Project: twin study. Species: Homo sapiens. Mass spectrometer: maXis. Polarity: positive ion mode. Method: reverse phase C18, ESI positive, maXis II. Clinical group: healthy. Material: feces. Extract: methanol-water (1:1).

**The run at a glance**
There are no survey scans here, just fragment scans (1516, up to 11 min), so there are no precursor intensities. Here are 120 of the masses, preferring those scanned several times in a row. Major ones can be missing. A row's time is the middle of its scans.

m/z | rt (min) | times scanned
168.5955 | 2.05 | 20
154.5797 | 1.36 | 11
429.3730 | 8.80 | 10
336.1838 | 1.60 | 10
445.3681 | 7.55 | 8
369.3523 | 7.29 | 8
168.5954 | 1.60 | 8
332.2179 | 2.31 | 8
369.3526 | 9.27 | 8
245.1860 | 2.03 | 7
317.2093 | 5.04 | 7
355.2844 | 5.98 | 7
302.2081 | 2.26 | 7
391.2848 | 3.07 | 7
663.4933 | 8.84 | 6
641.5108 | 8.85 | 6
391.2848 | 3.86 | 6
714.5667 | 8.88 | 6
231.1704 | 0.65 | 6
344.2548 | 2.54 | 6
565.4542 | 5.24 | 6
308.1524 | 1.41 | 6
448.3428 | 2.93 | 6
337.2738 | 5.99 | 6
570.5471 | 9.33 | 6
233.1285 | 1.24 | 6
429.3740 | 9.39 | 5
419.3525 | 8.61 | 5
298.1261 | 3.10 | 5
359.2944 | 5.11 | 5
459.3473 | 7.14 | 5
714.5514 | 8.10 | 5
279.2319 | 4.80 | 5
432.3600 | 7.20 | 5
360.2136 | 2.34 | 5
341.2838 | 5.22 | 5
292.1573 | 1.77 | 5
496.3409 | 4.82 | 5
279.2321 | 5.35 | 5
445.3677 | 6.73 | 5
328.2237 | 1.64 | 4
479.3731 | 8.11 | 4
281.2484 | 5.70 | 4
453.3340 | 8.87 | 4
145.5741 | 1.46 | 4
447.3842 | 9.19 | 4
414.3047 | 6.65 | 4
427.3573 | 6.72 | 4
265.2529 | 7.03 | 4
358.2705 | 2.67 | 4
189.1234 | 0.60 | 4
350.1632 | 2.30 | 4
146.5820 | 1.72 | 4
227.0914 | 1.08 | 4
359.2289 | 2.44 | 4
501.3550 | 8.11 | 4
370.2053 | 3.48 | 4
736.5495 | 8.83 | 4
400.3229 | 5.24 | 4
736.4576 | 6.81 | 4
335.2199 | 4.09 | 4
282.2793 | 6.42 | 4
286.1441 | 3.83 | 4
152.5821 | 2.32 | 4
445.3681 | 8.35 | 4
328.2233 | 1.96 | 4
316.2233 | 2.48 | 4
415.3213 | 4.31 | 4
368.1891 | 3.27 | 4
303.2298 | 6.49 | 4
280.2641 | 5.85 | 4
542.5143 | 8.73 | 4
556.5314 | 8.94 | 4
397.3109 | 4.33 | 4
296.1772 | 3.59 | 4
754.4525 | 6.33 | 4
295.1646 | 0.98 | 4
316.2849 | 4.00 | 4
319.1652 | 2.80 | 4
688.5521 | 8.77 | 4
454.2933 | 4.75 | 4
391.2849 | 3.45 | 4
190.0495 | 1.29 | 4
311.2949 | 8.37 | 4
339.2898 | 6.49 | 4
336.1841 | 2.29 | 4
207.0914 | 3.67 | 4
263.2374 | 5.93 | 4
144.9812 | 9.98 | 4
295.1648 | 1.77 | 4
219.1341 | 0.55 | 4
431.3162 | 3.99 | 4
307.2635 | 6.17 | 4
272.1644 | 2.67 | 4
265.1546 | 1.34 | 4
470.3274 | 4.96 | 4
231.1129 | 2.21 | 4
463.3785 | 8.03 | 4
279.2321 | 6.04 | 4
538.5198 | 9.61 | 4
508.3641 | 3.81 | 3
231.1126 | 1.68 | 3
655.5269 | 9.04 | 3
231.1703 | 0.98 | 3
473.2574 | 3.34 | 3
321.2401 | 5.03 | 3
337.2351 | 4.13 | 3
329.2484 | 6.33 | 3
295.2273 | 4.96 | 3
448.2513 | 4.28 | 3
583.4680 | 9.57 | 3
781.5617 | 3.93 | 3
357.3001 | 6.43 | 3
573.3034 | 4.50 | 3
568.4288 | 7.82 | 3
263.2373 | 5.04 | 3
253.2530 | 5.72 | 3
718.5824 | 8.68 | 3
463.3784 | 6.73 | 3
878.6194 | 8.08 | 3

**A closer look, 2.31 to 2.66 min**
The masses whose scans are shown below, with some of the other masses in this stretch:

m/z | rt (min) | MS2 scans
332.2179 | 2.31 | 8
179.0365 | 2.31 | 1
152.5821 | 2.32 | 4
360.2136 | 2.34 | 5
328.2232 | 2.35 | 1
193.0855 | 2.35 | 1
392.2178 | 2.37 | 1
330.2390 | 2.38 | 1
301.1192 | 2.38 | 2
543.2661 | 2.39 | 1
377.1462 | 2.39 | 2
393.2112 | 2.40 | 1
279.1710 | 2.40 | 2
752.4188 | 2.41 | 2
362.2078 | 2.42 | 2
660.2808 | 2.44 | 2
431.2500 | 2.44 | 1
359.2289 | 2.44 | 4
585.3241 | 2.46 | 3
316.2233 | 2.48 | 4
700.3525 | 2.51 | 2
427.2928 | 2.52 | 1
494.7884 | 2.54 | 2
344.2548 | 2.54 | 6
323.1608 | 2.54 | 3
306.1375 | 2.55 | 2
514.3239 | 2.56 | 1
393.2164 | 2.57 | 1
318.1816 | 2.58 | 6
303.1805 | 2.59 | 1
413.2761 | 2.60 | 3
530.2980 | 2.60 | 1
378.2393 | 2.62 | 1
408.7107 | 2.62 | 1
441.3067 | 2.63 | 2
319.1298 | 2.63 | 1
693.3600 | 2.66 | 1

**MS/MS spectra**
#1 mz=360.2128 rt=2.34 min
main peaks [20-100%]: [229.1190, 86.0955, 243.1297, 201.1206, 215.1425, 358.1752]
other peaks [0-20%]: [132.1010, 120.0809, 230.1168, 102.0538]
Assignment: Ion formula probably C16H30N3O6+.

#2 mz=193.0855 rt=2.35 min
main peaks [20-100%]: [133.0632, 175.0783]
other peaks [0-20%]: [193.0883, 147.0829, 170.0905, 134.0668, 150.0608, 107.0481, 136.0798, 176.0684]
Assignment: Ion formula probably C11H13O3+. This spectrum alone may not be enough to confirm it. Much of the strong signal is not assigned to this ion.

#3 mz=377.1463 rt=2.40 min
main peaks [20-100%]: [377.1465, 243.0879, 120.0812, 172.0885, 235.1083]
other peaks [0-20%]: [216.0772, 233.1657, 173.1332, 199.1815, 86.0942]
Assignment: No formula scored well. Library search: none.

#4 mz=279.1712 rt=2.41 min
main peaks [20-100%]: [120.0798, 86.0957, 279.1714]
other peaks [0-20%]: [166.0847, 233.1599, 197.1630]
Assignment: Tentatively H-Leu-Phe-OH, CC(C)CC(N)C(=O)NC(Cc1ccccc1)C(=O)O or a related isomer (C15H22N2O3, [M+H]+). Confidence 0.50. Class: Carboxylic acids and derivatives.
Assigned peaks:
- m/z 86.0957 C5H12N+
- m/z 120.0798 C8H10N+
- m/z 166.0847 C9H12NO2+
- m/z 279.1714 C15H23N2O3+ precursor

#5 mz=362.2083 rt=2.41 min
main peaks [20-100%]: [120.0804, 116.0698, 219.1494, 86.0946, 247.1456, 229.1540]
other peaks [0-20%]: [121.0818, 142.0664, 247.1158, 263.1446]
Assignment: Ion formula probably C19H28N3O4+. Confidence 0.59.
Assigned peaks:
- m/z 116.0698 C5H10NO2+
- m/z 120.0804 C8H10N+
- m/z 219.1494 C13H19N2O+
- m/z 229.1540 C11H21N2O3+
Chance of each structure for C19H27N3O4 [M+H]+:
- Val-Phe-Pro, CC(C)C(N)C(=O)NC(Cc1ccccc1)C(=O)N1CCCC1C(=O)O (0.15)
- Phe-Val-Pro, CC(C)C(NC(=O)C(N)Cc1ccccc1)C(=O)N1CCCC1C(=O)O (0.12)
- CCCC(N)C(=O)NC(Cc1ccccc1)C(=O)N1CCCC1C(=O)O (in silico) (0.06)
- not listed (0.67)

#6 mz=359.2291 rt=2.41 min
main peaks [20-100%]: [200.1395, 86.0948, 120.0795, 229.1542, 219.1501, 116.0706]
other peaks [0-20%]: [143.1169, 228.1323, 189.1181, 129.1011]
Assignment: Ion formula probably C16H31N4O5+. Confidence 0.54.
Assigned peaks:
- m/z 116.0706 C5H10NO2+
- m/z 120.0795 C8H10N+
- m/z 129.1011 C6H13N2O+
- m/z 143.1169 C7H15N2O+
- m/z 200.1395 C9H18N3O2+
- m/z 229.1542 C11H21N2O3+

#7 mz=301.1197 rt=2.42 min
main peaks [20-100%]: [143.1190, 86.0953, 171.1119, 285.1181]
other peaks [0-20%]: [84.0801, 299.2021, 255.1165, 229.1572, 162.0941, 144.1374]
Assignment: By mass alone: 84.0801 C5H10N+. Commonly read as 84.0801 (lysine or pipecolate immonium), though other structures fit. No formula scored well. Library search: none.

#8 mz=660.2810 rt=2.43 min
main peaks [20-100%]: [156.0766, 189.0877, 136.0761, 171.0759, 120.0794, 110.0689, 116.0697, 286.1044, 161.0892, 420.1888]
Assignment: Ion formula probably C30H42N7O8S+. Confidence 0.54.
Assigned peaks:
- m/z 116.0697 C5H10NO2+
- m/z 120.0794 C8H10N+
- m/z 136.0761 C8H10NO+
- m/z 156.0766 C6H10N3O2+
- m/z 171.0759 C7H11N2O3+
- m/z 189.0877 C8H9N6+

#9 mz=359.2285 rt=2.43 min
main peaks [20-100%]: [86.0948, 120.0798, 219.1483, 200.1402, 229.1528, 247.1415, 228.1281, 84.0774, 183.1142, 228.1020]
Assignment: Ion formula C16H31N4O5+; adduct and structure open. This scan alone may not settle the call.

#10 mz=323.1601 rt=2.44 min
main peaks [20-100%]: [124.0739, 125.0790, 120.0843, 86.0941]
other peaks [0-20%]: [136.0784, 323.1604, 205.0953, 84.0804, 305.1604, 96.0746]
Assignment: Ion formula probably C16H23N2O5+. This scan alone may not settle the call. Much of the strong signal is not assigned to this ion.

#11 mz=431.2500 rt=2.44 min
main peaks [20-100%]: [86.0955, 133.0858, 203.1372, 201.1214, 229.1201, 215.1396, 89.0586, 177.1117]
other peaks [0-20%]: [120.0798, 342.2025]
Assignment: By mass alone: 133.0858 C6H13O3+, 120.0798 C8H10N+, 86.0955 C5H12N+. Commonly read as 133.0858 (polyethylene glycol unit), 86.0955 (leucine or isoleucine immonium), though other structures fit. No formula scored well. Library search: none.

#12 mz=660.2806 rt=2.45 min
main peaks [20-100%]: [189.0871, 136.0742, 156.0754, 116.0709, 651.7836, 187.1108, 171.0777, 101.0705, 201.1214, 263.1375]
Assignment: Formula candidates: C30H39FN7O9+ 0.87. If right, neutral C30H38FN7O9, [M+H]+. If C30H39FN7O9+: peaks explained: 263.1375 C14H19N2O3+, 187.1108 C13H15O+, 156.0754 C6H10N3O2+, 116.0709 C5H10NO2+, 101.0705 C4H9N2O+. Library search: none.

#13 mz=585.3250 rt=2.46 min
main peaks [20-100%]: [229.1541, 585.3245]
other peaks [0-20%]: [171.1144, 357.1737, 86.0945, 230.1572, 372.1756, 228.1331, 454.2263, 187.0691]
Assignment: Ion formula probably C26H45N6O9+. Confidence 0.76.
Assigned peaks:
- m/z 228.1331 C10H18N3O3+
- m/z 229.1541 C11H21N2O3+
- m/z 372.1756 C16H26N3O7+
- m/z 454.2263 C20H32N5O7+
- m/z 585.3245 C26H45N6O9+ precursor

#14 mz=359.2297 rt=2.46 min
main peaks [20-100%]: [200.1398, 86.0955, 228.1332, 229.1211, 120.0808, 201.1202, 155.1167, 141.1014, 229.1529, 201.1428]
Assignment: Tentatively Asn-Leu-Ile, CCC(C)C(NC(=O)C(CC(C)C)NC(=O)C(N)CC(N)=O)C(=O)O or a related isomer (C16H30N4O5, [M+H]+). Confidence 0.52. Class: Polypeptides.
Assigned peaks:
- m/z 86.0955 C5H12N+
- m/z 120.0808 C8H10N+
- m/z 141.1014 C7H13N2O+
- m/z 155.1167 C8H15N2O+
- m/z 228.1332 C10H18N3O3+
- m/z 229.1529 C11H21N2O3+

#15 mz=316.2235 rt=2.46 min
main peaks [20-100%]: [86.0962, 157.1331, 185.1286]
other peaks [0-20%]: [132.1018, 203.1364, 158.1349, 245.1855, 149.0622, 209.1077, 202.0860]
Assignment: C15H30N3O4+; most likely C15H29N3O4 as [M+H]+. No structure assigned. This scan alone may not settle the call. Confidence 0.72.
Assigned peaks:
- m/z 86.0962 C5H12N+
- m/z 132.1018 C6H14NO2+
- m/z 157.1331 C8H17N2O+
- m/z 185.1286 C9H17N2O2+
- m/z 245.1855 C12H25N2O3+ (loss of C3H5NO)
Chance of each structure for C15H29N3O4 [M+H]+:
- Ile-Ala-Ile, CCC(C)C(N)C(=O)NC(C)C(=O)NC(C(=O)O)C(C)CC (0.08)
- Ala-Ile-Ile, CCC(C)C(NC(=O)C(NC(=O)C(C)N)C(C)CC)C(=O)O (0.05)
- Ala-Leu-Leu, CC(C)CC(NC(=O)C(CC(C)C)NC(=O)C(C)N)C(=O)O (0.05)
- Ala-Leu-Ile, CCC(C)C(NC(=O)C(CC(C)C)NC(=O)C(C)N)C(=O)O (0.04)
- Leu-Ala-Leu, CC(C)CC(N)C(=O)NC(C)C(=O)NC(CC(C)C)C(=O)O (0.04)
- not listed (0.74)

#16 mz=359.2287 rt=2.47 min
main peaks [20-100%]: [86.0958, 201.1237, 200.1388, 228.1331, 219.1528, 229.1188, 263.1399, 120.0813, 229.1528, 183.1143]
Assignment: Ion formula probably C16H31N4O5+. Confidence 0.54.
Assigned peaks:
- m/z 86.0958 C5H12N+
- m/z 120.0813 C8H10N+
- m/z 200.1388 C9H18N3O2+
- m/z 228.1331 C10H18N3O3+
Chance of each structure for C16H30N4O5 [M+H]+:
- Leu-Asn-Leu, CC(C)CC(N)C(=O)NC(CC(N)=O)C(=O)NC(CC(C)C)C(=O)O (0.16)
- Leu-Asn-Ile, CCC(C)C(NC(=O)C(CC(N)=O)NC(=O)C(N)CC(C)C)C(=O)O (0.10)
- Ile-Asn-Leu, CCC(C)C(N)C(=O)NC(CC(N)=O)C(=O)NC(CC(C)C)C(=O)O (0.10)
- Ile-Asn-Ile, CCC(C)C(N)C(=O)NC(CC(N)=O)C(=O)NC(C(=O)O)C(C)CC (0.09)
- Asn-Ile-Leu, CCC(C)C(NC(=O)C(N)CC(N)=O)C(=O)NC(CC(C)C)C(=O)O (0.03)
- not listed (0.52)

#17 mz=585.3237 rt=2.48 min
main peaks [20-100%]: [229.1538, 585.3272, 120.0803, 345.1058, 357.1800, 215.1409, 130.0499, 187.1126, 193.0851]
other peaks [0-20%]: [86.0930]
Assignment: By mass alone: 130.0499 C5H8NO3+, 120.0803 C8H10N+. Commonly read as 120.0803 (phenylalanine immonium), though other structures fit. No formula scored well. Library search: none.

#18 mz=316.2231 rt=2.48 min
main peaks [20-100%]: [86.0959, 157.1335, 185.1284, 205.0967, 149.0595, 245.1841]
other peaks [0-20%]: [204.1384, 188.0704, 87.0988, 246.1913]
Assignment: Ion formula probably C15H30N3O4+. Confidence 0.56.
Assigned peaks:
- m/z 86.0959 C5H12N+
- m/z 149.0595 C9H9O2+
- m/z 157.1335 C8H17N2O+
- m/z 185.1284 C9H17N2O2+
- m/z 204.1384 C13H18NO+
- m/z 245.1841 C12H25N2O3+ (loss of C3H5NO)
Chance of each structure for C15H29N3O4 [M+H]+:
- Ala-Ile-Ile, CCC(C)C(NC(=O)C(NC(=O)C(C)N)C(C)CC)C(=O)O (0.20)
- Leu-Ala-Leu, CC(C)CC(N)C(=O)NC(C)C(=O)NC(CC(C)C)C(=O)O (0.06)
- Ala-Leu-Ile, CCC(C)C(NC(=O)C(CC(C)C)NC(=O)C(C)N)C(=O)O (0.05)
- Ile-Ala-Ile, CCC(C)C(N)C(=O)NC(C)C(=O)NC(C(=O)O)C(C)CC (0.04)
- Ala-Ile-Leu, CCC(C)C(NC(=O)C(C)N)C(=O)NC(CC(C)C)C(=O)O (0.04)
- not listed (0.61)

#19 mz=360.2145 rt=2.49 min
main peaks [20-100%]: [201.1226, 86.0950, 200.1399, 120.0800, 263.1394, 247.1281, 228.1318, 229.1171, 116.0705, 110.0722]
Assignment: C16H30N3O6+; most likely C16H29N3O6 as [M+H]+. No structure assigned. This scan alone may not settle the call. Confidence 0.88.
Assigned peaks:
- m/z 116.0705 C5H10NO2+
- m/z 120.0800 C8H10N+
- m/z 201.1226 C9H17N2O3+
- m/z 229.1171 C10H17N2O4+
- m/z 247.1281 C10H19N2O5+
Chance of each structure for C16H29N3O6 [M+H]+:
- Asp-Leu-Ile, CCC(C)C(NC(=O)C(CC(C)C)NC(=O)C(N)CC(=O)O)C(=O)O (0.06)
- Asp-Ile-Ile, CCC(C)C(NC(=O)C(NC(=O)C(N)CC(=O)O)C(C)CC)C(=O)O (0.06)
- Asp-Leu-Leu, CC(C)CC(NC(=O)C(CC(C)C)NC(=O)C(N)CC(=O)O)C(=O)O (0.04)
- Asp-Ile-Leu, CCC(C)C(NC(=O)C(N)CC(=O)O)C(=O)NC(CC(C)C)C(=O)O (0.03)
- not listed (0.81)

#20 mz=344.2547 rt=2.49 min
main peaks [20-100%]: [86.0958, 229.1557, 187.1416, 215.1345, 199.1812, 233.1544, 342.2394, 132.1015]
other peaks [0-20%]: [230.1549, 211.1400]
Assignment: Ion formula probably C17H34N3O4+. This scan alone may not settle the call.

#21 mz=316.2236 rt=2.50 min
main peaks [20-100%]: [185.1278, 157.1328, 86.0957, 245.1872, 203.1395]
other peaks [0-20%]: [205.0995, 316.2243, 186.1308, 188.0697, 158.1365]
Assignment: C15H30N3O4+; most likely C15H29N3O4 as [M+H]+. No structure assigned. This scan alone may not settle the call. Confidence 0.72.
Assigned peaks:
- m/z 86.0957 C5H12N+
- m/z 157.1328 C8H17N2O+
- m/z 185.1278 C9H17N2O2+
- m/z 245.1872 C15H23N3+•
- m/z 316.2243 C15H30N3O4+ precursor
Chance of each structure for C15H29N3O4 [M+H]+:
- Ile-Ala-Ile, CCC(C)C(N)C(=O)NC(C)C(=O)NC(C(=O)O)C(C)CC (0.08)
- Ala-Ile-Ile, CCC(C)C(NC(=O)C(NC(=O)C(C)N)C(C)CC)C(=O)O (0.05)
- Ala-Leu-Leu, CC(C)CC(NC(=O)C(CC(C)C)NC(=O)C(C)N)C(=O)O (0.05)
- Ala-Leu-Ile, CCC(C)C(NC(=O)C(CC(C)C)NC(=O)C(C)N)C(=O)O (0.04)
- Leu-Ala-Leu, CC(C)CC(N)C(=O)NC(C)C(=O)NC(CC(C)C)C(=O)O (0.04)
- not listed (0.74)

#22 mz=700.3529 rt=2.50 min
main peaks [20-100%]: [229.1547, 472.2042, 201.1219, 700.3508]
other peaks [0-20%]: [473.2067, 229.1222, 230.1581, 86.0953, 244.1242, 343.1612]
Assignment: Ion formula probably C30H50N7O12+. Confidence 0.69.
Assigned peaks:
- m/z 86.0953 C5H12N+
- m/z 201.1219 C9H17N2O3+
- m/z 229.1222 C15H17O2+
- m/z 229.1547 C11H21N2O3+
- m/z 244.1242 C5H18N5O6+
- m/z 472.2042 C21H32N2O10+•
- m/z 700.3508 C30H50N7O12+ precursor

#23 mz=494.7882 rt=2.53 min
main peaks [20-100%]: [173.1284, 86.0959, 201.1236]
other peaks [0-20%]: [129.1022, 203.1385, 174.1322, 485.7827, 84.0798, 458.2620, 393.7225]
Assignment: By mass alone: 173.1284 C8H17N2O2+, 129.1022 C6H13N2O+, 86.0959 C5H12N+. Commonly read as 86.0959 (leucine or isoleucine immonium), though other structures fit. No formula scored well. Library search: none.

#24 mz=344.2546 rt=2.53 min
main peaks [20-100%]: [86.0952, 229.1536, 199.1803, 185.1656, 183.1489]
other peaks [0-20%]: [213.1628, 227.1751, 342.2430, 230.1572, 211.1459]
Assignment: Ion formula probably C17H34N3O4+. This scan alone may not settle the call. Confidence 0.88.
Assigned peaks:
- m/z 86.0952 C5H12N+
- m/z 183.1489 C10H19N2O+
- m/z 199.1803 C11H23N2O+
- m/z 213.1628 C16H21+
- m/z 227.1751 C12H23N2O2+
- m/z 229.1536 C11H21N2O3+
Chance of each structure for C17H33N3O4 [M+H]+:
- Val-Ile-Ile, CCC(C)C(NC(=O)C(NC(=O)C(N)C(C)C)C(C)CC)C(=O)O (0.19)
- Val-Ile-Leu, CCC(C)C(NC(=O)C(N)C(C)C)C(=O)NC(CC(C)C)C(=O)O (0.05)
- Leu-Val-Ile, CCC(C)C(NC(=O)C(NC(=O)C(N)CC(C)C)C(C)C)C(=O)O (0.05)
- Ile-Val-Leu, CCC(C)C(N)C(=O)NC(C(=O)NC(CC(C)C)C(=O)O)C(C)C (0.04)
- not listed (0.67)

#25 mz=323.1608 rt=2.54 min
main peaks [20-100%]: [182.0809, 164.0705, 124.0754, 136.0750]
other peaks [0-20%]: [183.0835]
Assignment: Ion formula probably C16H23N2O5+. Confidence 0.51.
Assigned peaks:
- m/z 124.0754 C7H10NO+
- m/z 136.0750 C8H10NO+
- m/z 164.0705 C9H10NO2+
- m/z 182.0809 C9H12NO3+

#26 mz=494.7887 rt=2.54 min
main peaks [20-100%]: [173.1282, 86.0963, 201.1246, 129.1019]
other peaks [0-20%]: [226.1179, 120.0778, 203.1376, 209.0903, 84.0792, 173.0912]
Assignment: By mass alone: 173.1282 C8H17N2O2+, 173.0912 C7H13N2O3+, 129.1019 C6H13N2O+, 86.0963 C5H12N+. Commonly read as 86.0963 (leucine or isoleucine immonium), though other structures fit. No formula scored well. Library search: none.

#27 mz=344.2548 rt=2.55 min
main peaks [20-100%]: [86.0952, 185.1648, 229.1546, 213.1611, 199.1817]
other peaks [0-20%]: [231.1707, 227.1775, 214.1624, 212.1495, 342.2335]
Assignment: Ion formula probably C17H34N3O4+. This scan alone may not settle the call. Confidence 0.87.
Assigned peaks:
- m/z 86.0952 C5H12N+
- m/z 185.1648 C10H21N2O+
- m/z 229.1546 C11H21N2O3+
Chance of each structure for C17H33N3O4 [M+H]+:
- Val-Ile-Ile, CCC(C)C(NC(=O)C(NC(=O)C(N)C(C)C)C(C)CC)C(=O)O (0.18)
- Ile-Val-Leu, CCC(C)C(N)C(=O)NC(C(=O)NC(CC(C)C)C(=O)O)C(C)C (0.04)
- Leu-Val-Ile, CCC(C)C(NC(=O)C(NC(=O)C(N)CC(C)C)C(C)C)C(=O)O (0.04)
- Val-Ile-Leu, CCC(C)C(NC(=O)C(N)C(C)C)C(=O)NC(CC(C)C)C(=O)O (0.03)
- not listed (0.71)

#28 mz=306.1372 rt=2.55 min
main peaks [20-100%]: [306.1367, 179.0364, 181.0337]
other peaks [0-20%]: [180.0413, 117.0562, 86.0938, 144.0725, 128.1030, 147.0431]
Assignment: C16H21ClN3O+; most likely C16H20ClN3O as [M+H]+. No structure assigned. Confidence 0.80.
Assigned peaks:
- m/z 179.0364 C9H8ClN2+
- m/z 306.1367 C16H21ClN3O+ precursor
Chance of each structure for C16H20ClN3O [M+H]+:
- CC(=O)NCCCC(C)Nc1ccnc2cc(Cl)ccc12 (0.23)
- not listed (0.77)

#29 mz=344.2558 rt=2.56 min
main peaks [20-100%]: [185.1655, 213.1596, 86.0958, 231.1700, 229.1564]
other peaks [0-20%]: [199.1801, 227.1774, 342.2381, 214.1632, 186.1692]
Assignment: Ion formula C17H34N3O4+; adduct and structure open. Confidence 1.00. Class: Polypeptides.
Assigned peaks:
- m/z 86.0958 C5H12N+
- m/z 199.1801 C11H23N2O+
- m/z 213.1596 C11H21N2O2+
- m/z 229.1564 C14H19N3+•
- m/z 231.1700 C11H23N2O3+

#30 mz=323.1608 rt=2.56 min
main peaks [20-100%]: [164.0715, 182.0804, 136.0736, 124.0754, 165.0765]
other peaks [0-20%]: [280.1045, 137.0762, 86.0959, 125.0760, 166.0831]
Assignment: Ion formula probably C16H23N2O5+. This scan alone may not settle the call.

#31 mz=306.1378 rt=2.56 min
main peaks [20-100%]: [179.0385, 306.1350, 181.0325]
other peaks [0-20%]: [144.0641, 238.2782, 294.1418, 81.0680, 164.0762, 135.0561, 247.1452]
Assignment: Ion formula probably C16H21ClN3O+. This scan alone may not settle the call.

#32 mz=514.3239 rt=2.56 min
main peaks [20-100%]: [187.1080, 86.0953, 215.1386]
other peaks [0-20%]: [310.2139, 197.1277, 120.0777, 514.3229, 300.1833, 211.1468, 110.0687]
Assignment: C24H44N5O7+; most likely C24H43N5O7 as [M+H]+. No structure assigned. This scan alone may not settle the call. Confidence 0.74.
Assigned peaks:
- m/z 86.0953 C5H12N+
- m/z 187.1080 C8H15N2O3+
- m/z 197.1277 C10H17N2O2+
- m/z 211.1468 C16H19+
- m/z 215.1386 C10H19N2O3+
- m/z 310.2139 C18H30O4+•
- m/z 514.3229 C24H44N5O7+ precursor

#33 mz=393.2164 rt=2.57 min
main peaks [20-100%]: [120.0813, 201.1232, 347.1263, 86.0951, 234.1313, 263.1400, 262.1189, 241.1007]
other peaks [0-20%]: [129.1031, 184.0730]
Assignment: No formula scored well. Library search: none.

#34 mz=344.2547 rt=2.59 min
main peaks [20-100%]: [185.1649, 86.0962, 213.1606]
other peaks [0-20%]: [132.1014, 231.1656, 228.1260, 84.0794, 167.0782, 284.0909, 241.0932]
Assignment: Ion formula probably C17H34N3O4+. This scan alone may not settle the call. Confidence 0.88.
Assigned peaks:
- m/z 86.0962 C5H12N+
- m/z 132.1014 C6H14NO2+
- m/z 185.1649 C10H21N2O+
Chance of each structure for C17H33N3O4 [M+H]+:
- Val-Ile-Ile, CCC(C)C(NC(=O)C(NC(=O)C(N)C(C)C)C(C)CC)C(=O)O (0.06)
- Leu-Val-Ile, CCC(C)C(NC(=O)C(NC(=O)C(N)CC(C)C)C(C)C)C(=O)O (0.06)
- Ile-Val-Ile, CCC(C)C(N)C(=O)NC(C(=O)NC(C(=O)O)C(C)CC)C(C)C (0.04)
- Val-Ile-Leu, CCC(C)C(NC(=O)C(N)C(C)C)C(=O)NC(CC(C)C)C(=O)O (0.04)
- Ile-Val-Leu, CCC(C)C(N)C(=O)NC(C(=O)NC(CC(C)C)C(=O)O)C(C)C (0.03)
- not listed (0.77)

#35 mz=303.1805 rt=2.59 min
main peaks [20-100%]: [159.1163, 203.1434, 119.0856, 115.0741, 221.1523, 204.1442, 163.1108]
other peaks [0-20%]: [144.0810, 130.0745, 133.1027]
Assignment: No formula scored well. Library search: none.

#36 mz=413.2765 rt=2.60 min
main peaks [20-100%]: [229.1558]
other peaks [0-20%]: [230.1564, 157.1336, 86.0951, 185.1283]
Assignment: Ion formula C20H37N4O5+; adduct and structure open. This scan alone may not settle the call.

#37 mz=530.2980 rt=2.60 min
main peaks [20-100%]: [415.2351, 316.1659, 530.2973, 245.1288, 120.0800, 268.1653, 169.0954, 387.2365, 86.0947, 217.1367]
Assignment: Ion formula probably C27H40N5O6+. Confidence 0.55.
Assigned peaks:
- m/z 120.0800 C8H10N+
- m/z 169.0954 C6H11N5O+•
- m/z 268.1653 C13H22N3O3+
- m/z 316.1659 C19H24O4+•
- m/z 387.2365 C21H31N4O3+
- m/z 530.2973 C27H40N5O6+ precursor

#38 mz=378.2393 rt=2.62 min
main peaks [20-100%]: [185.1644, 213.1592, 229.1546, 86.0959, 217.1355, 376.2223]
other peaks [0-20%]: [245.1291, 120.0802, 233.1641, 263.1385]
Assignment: C20H32N3O4+; most likely C20H31N3O4 as [M+H]+. No structure assigned. Confidence 0.97. Class: Polypeptides.
Assigned peaks:
- m/z 86.0959 C5H12N+
- m/z 120.0802 C8H10N+
- m/z 185.1644 C10H21N2O+
- m/z 213.1592 C11H21N2O2+
- m/z 229.1546 C11H21N2O3+
- m/z 233.1641 C14H21N2O+
- m/z 263.1385 C14H19N2O3+
Chance of each structure for C20H31N3O4 [M+H]+:
- Leu-Val-Phe, CC(C)CC(N)C(=O)NC(C(=O)NC(Cc1ccccc1)C(=O)O)C(C)C (0.15)
- Ile-Val-Phe, CCC(C)C(N)C(=O)NC(C(=O)NC(Cc1ccccc1)C(=O)O)C(C)C (0.08)
- Val-Ile-Phe, CCC(C)C(NC(=O)C(N)C(C)C)C(=O)NC(Cc1ccccc1)C(=O)O (0.05)
- Val-Leu-Phe, CC(C)CC(NC(=O)C(N)C(C)C)C(=O)NC(Cc1ccccc1)C(=O)O (0.04)
- not listed (0.68)

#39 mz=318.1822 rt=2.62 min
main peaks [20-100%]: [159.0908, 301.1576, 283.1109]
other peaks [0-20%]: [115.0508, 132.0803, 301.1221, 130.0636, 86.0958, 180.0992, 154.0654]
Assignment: Ion formula probably C17H24N3O3+.

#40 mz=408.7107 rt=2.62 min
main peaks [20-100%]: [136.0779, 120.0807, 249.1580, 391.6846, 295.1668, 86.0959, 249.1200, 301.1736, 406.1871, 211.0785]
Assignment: By mass alone: 120.0807 C8H10N+, 86.0959 C5H12N+. Commonly read as 120.0807 (phenylalanine immonium), 86.0959 (leucine or isoleucine immonium), though other structures fit. No formula scored well. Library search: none.

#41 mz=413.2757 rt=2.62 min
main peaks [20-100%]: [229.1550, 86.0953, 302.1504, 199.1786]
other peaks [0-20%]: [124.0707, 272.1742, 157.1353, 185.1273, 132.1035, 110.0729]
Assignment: Ion formula probably C20H37N4O5+.

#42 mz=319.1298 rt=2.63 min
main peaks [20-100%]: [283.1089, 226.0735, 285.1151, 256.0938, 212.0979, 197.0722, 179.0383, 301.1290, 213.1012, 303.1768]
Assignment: Ion formula probably C19H20NaO3+. Another ion of the same compound would help confirm this. Much of the strong signal is not assigned to this ion.

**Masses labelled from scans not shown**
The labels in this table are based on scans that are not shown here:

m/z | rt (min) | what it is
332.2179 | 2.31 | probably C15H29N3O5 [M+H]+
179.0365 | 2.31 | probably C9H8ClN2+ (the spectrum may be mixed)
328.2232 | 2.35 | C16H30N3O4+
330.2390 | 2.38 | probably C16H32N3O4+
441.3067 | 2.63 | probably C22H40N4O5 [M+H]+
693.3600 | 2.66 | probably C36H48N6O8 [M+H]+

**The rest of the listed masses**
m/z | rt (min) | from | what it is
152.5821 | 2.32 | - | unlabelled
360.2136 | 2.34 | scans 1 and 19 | probably C16H29N3O6 [M+H]+
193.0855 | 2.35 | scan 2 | tentatively C11H13O3+ (the spectrum may be mixed)
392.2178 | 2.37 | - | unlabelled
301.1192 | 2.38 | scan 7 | unlabelled
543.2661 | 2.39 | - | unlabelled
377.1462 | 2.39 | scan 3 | unlabelled
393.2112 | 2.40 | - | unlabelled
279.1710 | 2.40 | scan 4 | tentatively H-Leu-Phe-OH or an isomer, C15H22N2O3 [M+H]+
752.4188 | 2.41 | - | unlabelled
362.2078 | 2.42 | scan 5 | tentatively C19H28N3O4+
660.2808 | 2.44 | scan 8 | tentatively C30H42N7O8S+
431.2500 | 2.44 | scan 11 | unlabelled
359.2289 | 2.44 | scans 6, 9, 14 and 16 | tentatively Asn-Leu-Ile or an isomer, C16H30N4O5 [M+H]+
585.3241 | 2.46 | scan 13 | tentatively C26H45N6O9+
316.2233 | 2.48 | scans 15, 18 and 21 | probably C15H29N3O4 [M+H]+
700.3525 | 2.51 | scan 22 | tentatively C30H50N7O12+
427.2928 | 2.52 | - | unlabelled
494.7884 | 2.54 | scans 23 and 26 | unlabelled
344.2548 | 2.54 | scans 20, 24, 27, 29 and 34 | tentatively C17H34N3O4+
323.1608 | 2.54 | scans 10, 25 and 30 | tentatively C16H23N2O5+ (the spectrum may be mixed)
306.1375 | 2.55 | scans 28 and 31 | probably C16H20ClN3O [M+H]+
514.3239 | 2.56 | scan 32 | probably C24H43N5O7 [M+H]+
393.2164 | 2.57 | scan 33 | unlabelled
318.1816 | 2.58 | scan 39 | tentatively C17H24N3O3+
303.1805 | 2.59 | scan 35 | unlabelled
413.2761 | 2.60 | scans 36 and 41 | probably C20H37N4O5+
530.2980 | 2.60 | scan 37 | tentatively C27H40N5O6+
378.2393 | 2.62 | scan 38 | probably C20H31N3O4 [M+H]+
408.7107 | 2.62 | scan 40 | unlabelled
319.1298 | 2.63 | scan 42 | tentatively C19H20NaO3+ (the spectrum may be mixed)